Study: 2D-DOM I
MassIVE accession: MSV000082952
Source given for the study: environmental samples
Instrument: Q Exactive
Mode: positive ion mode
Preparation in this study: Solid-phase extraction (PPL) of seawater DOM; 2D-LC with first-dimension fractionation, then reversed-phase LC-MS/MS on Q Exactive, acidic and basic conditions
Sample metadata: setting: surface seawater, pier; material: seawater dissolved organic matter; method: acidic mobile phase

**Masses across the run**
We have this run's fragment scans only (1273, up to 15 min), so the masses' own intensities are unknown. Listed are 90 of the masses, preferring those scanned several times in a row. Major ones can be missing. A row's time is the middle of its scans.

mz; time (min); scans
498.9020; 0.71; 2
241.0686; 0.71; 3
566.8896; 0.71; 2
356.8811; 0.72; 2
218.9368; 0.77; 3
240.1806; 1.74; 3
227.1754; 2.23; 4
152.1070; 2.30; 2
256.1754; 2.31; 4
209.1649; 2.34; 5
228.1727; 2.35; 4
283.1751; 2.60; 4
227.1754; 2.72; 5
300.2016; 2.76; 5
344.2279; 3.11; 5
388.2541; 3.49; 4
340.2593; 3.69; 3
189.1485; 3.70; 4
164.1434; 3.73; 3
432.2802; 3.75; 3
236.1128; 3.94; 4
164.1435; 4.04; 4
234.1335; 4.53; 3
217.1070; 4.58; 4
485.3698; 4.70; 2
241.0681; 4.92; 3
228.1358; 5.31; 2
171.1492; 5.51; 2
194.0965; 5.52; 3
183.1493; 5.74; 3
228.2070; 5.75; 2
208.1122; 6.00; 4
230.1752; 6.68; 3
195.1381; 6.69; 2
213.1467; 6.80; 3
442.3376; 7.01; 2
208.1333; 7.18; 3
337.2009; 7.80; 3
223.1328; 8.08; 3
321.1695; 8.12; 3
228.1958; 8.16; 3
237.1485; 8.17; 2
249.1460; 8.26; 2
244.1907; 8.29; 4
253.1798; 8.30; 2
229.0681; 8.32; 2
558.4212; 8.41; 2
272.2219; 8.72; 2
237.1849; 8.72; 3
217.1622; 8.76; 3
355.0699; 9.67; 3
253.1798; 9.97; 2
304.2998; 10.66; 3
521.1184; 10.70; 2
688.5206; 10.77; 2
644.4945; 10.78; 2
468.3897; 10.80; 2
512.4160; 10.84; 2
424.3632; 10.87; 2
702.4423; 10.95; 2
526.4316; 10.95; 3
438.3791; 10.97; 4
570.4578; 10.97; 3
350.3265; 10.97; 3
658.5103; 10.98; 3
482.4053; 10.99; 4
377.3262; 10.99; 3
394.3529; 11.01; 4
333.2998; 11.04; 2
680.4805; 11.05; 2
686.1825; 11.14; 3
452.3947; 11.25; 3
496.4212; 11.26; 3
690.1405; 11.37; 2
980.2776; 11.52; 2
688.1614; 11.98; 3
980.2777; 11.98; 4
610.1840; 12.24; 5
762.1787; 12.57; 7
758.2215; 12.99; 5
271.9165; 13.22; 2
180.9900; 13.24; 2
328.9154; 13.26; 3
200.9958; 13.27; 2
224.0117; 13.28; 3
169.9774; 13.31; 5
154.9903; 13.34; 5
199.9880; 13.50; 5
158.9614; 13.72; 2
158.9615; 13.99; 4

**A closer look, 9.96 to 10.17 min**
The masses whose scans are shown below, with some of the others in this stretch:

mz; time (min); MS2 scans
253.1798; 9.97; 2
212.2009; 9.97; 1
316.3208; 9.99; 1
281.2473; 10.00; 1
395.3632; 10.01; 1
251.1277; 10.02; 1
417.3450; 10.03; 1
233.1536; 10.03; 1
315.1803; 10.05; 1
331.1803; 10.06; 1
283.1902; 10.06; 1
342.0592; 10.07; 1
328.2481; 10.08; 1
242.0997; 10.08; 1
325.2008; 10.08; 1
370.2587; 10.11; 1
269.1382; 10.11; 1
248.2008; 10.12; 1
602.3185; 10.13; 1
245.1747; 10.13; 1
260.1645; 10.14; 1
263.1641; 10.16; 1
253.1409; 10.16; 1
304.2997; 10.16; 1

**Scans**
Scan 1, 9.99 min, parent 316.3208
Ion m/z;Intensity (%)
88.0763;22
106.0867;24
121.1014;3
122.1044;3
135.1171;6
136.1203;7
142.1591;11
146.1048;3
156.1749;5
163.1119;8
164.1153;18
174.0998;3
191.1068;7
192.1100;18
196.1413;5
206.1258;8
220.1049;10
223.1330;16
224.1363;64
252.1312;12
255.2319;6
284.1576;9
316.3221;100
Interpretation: Composition C19H42NO2+; not identified further. This scan alone may not settle the call.

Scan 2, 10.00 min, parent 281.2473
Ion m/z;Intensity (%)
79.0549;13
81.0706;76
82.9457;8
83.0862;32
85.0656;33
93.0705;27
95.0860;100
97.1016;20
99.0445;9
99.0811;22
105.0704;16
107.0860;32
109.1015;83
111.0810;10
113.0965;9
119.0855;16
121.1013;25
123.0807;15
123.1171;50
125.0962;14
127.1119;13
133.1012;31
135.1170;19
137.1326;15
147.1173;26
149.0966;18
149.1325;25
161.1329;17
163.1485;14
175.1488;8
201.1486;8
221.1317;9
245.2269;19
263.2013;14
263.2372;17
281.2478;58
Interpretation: Composition C18H33O2+; not identified further. Estimated probability 1.00. Likely class: Fatty Acyls.
Peaks: 79.0549 C6H7+ | 81.0706 C6H9+ | 83.0862 C6H11+ | 85.0656 C5H9O+ | 93.0705 C7H9+ | 95.0860 C7H11+ | 97.1016 C7H13+ | 99.0445 C5H7O2+ | 99.0811 C6H11O+ | 105.0704 C8H9+ | 107.0860 C8H11+ | 109.1015 C8H13+ | 111.0810 C7H11O+ | 113.0965 C7H13O+ | 119.0855 C9H11+ | 121.1013 C9H13+ | 123.0807 C8H11O+ | 123.1171 C9H15+ | 125.0962 C8H13O+ | 127.1119 C8H15O+ | 133.1012 C10H13+ | 135.1170 C10H15+ | 137.1326 C10H17+ | 147.1173 C11H15+ | 149.0966 C10H13O+ | 149.1325 C11H17+ | 163.1485 C12H19+ | 245.2269 C18H29+ | 263.2372 C18H31O+ | 281.2478 C18H33O2+ (precursor)

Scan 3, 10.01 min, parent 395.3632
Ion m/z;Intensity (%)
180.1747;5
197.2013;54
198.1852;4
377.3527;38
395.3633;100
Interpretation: Best ion formula, uncertain: C24H47N2O2+. Estimated probability 0.78.
Peaks: 180.1747 C12H22N+ | 197.2013 C12H25N2+ | 198.1852 C12H24NO+ | 377.3527 C24H45N2O+ | 395.3633 C24H47N2O2+ (precursor)

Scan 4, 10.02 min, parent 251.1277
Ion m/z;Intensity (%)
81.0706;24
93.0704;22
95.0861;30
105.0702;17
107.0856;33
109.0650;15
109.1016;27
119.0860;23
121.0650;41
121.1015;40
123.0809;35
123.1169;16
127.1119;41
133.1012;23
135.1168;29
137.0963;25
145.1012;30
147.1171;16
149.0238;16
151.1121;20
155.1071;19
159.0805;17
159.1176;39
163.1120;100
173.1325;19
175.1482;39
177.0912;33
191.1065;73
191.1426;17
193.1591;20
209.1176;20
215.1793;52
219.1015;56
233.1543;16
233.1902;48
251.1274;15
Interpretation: C14H19O4+; most likely C14H18O4 as [M+H]+. No structure assigned. Estimated probability 0.85.
Peaks: 81.0706 C6H9+ | 93.0704 C7H9+ | 95.0861 C7H11+ | 105.0702 C8H9+ | 107.0856 C8H11+ | 109.0650 C7H9O+ | 109.1016 C8H13+ | 119.0860 C9H11+ | 121.0650 C8H9O+ | 121.1015 C9H13+ | 123.0809 C8H11O+ | 123.1169 C9H15+ | 127.1119 C8H15O+ | 133.1012 C10H13+ | 135.1168 C10H15+ | 137.0963 C9H13O+ | 145.1012 C11H13+ | 147.1171 C11H15+ | 149.0238 C8H5O3+ | 151.1121 C10H15O+ | 155.1071 C9H15O2+ | 159.0805 C11H11O+ | 159.1176 C12H15+ | 163.1120 C11H15O+ | 173.1325 C13H17+ | 177.0912 C11H13O2+ | 191.1065 C12H15O2+ | 209.1176 C12H17O3+ | 219.1015 C13H15O3+ | 251.1274 C14H19O4+ (precursor)

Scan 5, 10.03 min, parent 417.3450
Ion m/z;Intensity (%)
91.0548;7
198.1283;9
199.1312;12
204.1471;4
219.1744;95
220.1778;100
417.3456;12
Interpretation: Best ion formula, uncertain: C24H46N2NaO2+. Another ion of the same compound would help confirm this.

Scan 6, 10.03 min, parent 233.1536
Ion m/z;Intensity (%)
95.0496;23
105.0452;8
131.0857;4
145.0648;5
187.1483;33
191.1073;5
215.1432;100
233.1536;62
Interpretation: Composition C15H21O2+; not identified further. Estimated probability 1.00.
Peaks: 95.0496 C6H7O+ | 131.0857 C10H11+ | 145.0648 C10H9O+ | 187.1483 C14H19+ | 191.1073 C12H15O2+ | 215.1432 C15H19O+ | 233.1536 C15H21O2+ (precursor)

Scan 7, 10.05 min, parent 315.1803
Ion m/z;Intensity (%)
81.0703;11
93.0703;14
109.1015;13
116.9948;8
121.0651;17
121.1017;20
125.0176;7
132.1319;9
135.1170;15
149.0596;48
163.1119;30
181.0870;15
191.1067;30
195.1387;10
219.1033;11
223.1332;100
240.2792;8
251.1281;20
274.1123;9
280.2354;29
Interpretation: C16H27O6+; most likely C16H26O6 as [M+H]+. No structure assigned. Estimated probability 0.91.
Peaks: 81.0703 C6H9+ | 93.0703 C7H9+ | 109.1015 C8H13+ | 121.0651 C8H9O+ | 121.1017 C9H13+ | 135.1170 C10H15+ | 149.0596 C9H9O2+ | 163.1119 C11H15O+ | 181.0870 C10H13O3+ | 195.1387 C12H19O2+ | 223.1332 C13H19O3+ | 251.1281 C14H19O4+

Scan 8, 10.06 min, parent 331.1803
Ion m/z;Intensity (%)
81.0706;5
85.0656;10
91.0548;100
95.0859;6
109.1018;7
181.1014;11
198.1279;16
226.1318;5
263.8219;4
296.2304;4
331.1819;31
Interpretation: C22H23N2O+; most likely C22H22N2O as [M+H]+. No structure assigned. Estimated probability 0.92.
Peaks: 81.0706 C6H9+ | 85.0656 C5H9O+ | 91.0548 C7H7+ | 95.0859 C7H11+ | 109.1018 C8H13+ | 181.1014 C14H13+ | 198.1279 C14H16N+ | 331.1819 C22H23N2O+ (precursor)

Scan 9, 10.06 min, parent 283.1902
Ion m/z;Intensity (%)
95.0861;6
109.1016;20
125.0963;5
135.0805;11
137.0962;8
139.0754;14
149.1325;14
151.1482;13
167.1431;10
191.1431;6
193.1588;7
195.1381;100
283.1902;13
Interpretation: C16H27O4+; most likely C16H26O4 as [M+H]+. No structure assigned. Estimated probability 0.95.
Peaks: 95.0861 C7H11+ | 109.1016 C8H13+ | 125.0963 C8H13O+ | 135.0805 C9H11O+ | 137.0962 C9H13O+ | 139.0754 C8H11O2+ | 149.1325 C11H17+ | 151.1482 C11H19+ | 167.1431 C11H19O+ | 191.1431 C13H19O+ | 193.1588 C13H21O+ | 195.1381 C12H19O2+ | 283.1902 C16H27O4+ (precursor)

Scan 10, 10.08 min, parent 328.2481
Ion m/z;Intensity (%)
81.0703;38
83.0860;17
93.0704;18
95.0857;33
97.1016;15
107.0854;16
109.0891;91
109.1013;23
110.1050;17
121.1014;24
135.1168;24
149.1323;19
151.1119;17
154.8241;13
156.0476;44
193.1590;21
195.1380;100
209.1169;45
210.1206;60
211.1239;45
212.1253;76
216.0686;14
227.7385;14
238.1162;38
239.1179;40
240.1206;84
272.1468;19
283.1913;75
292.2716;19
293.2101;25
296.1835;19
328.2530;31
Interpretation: Composition C18H34NO4+; not identified further. This scan alone may not settle the call.

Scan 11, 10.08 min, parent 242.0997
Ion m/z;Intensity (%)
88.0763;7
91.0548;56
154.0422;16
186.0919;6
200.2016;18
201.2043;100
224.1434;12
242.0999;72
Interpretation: Small ions: 91.0548 C7H7+, 88.0763 C4H10NO+. Possible markers: 91.0548 (benzyl or tropylium).

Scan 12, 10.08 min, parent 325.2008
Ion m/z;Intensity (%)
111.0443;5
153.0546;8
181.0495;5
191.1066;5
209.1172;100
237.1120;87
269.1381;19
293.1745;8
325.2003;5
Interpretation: C18H29O5+; most likely C18H28O5 as [M+H]+. No structure assigned. Estimated probability 0.84.
Peaks: 111.0443 C6H7O2+ | 153.0546 C8H9O3+ | 181.0495 C9H9O4+ | 191.1066 C12H15O2+ | 209.1172 C12H17O3+ | 237.1120 C13H17O4+ | 269.1381 C14H21O5+ | 293.1745 C17H25O4+ | 325.2003 C18H29O5+ (precursor)

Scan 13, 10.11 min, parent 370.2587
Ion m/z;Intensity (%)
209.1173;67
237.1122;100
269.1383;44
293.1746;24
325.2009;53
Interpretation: Best ion formula, uncertain: C20H36NO5+. Estimated probability 0.58.
Peaks: 209.1173 C12H17O3+ | 269.1383 C14H21O5+ | 293.1746 C17H25O4+ | 325.2009 C18H29O5+

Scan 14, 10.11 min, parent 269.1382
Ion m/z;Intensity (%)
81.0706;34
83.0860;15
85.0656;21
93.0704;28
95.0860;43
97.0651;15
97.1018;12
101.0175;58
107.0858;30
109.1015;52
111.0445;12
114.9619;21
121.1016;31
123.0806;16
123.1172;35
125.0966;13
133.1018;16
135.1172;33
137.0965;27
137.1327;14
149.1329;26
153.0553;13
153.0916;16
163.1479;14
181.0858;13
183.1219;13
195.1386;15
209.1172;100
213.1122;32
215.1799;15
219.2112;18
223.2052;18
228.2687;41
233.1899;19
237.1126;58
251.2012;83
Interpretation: C14H21O5+; most likely C14H20O5 as [M+H]+. No structure assigned. Estimated probability 0.92.
Peaks: 81.0706 C6H9+ | 83.0860 C6H11+ | 85.0656 C5H9O+ | 93.0704 C7H9+ | 95.0860 C7H11+ | 97.0651 C6H9O+ | 97.1018 C7H13+ | 107.0858 C8H11+ | 109.1015 C8H13+ | 111.0445 C6H7O2+ | 121.1016 C9H13+ | 123.0806 C8H11O+ | 123.1172 C9H15+ | 125.0966 C8H13O+ | 133.1018 C10H13+ | 135.1172 C10H15+ | 137.0965 C9H13O+ | 137.1327 C10H17+ | 149.1329 C11H17+ | 153.0553 C8H9O3+ | 153.0916 C9H13O2+ | 163.1479 C12H19+ | 181.0858 C10H13O3+ | 195.1386 C12H19O2+ | 209.1172 C12H17O3+ | 213.1122 C11H17O4+ | 237.1126 C13H17O4+

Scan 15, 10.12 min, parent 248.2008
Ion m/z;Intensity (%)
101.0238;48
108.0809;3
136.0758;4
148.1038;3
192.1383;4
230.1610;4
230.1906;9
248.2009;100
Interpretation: Best ion formula, uncertain: C16H26NO+.

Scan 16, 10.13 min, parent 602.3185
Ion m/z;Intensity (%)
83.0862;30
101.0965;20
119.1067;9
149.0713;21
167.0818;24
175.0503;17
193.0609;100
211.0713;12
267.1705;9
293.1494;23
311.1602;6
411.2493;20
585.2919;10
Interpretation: Formula candidates: C30H44N5O8+, score 0.46. Small ions: 167.0818 C8H11N2O2+, 119.1067 C6H15O2+, 101.0965 C6H13O+, 83.0862 C6H11+.

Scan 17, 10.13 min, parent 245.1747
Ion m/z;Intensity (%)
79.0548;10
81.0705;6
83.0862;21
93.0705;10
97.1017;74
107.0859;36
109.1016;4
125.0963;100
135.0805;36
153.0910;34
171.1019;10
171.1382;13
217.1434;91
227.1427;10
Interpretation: Level 2: Diethyl azelate | C13H24O4 | [M+H]+ | CCOC(=O)CCCCCCCC(=O)OCC.
Peaks: 81.0705 C6H9+ | 83.0862 C6H11+ | 93.0705 C7H9+ | 97.1017 C7H13+ | 107.0859 C8H11+ | 109.1016 C8H13+ | 125.0963 C8H13O+ | 171.1019 C9H15O3+ | 171.1382 C10H19O2+ (*CCCCCCCC(=O)OCC) | 217.1434 C11H21O4+

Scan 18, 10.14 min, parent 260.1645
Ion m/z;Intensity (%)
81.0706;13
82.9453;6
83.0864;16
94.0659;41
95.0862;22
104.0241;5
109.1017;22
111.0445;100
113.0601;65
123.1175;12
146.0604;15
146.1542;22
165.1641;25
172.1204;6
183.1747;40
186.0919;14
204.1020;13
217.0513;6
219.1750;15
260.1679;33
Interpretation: Best ion formula, uncertain: C16H22NO2+. Estimated probability 0.84. Likely class: Benzene and substituted derivatives.
Peaks: 81.0706 C6H9+ | 83.0864 C6H11+ | 94.0659 C6H8N+ | 95.0862 C7H11+ | 109.1017 C8H13+ | 111.0445 C6H7O2+ | 113.0601 C6H9O2+ | 123.1175 C9H15+ | 146.0604 C9H8NO+ | 186.0919 C12H12NO+ | 204.1020 C12H14NO2+ | 260.1679 C16H22NO2+ (precursor)

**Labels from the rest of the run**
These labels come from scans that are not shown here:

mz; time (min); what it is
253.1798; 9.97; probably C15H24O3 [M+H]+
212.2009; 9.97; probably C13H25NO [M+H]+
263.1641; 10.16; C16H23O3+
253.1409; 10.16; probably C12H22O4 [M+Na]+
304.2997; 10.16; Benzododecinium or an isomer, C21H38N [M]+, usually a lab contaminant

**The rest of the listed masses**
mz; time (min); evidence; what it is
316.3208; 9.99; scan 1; probably C19H42NO2+
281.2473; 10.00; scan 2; C18H33O2+
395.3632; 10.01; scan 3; tentatively C24H47N2O2+
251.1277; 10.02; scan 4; probably C14H18O4 [M+H]+
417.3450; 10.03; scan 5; tentatively C24H46N2NaO2+
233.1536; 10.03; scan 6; C15H21O2+
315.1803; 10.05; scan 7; probably C16H26O6 [M+H]+
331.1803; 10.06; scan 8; probably C22H22N2O [M+H]+
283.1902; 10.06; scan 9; probably C16H26O4 [M+H]+
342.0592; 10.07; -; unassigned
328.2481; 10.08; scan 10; probably C18H34NO4+
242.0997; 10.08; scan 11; unassigned
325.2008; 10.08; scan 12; probably C18H28O5 [M+H]+
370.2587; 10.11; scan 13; tentatively C20H36NO5+
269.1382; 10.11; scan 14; probably C14H20O5 [M+H]+
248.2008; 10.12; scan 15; tentatively C16H26NO+
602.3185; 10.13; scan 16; unassigned
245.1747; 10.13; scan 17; putatively Diethyl azelate, C13H24O4 [M+H]+, usually a lab contaminant
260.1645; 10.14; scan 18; tentatively C16H22NO2+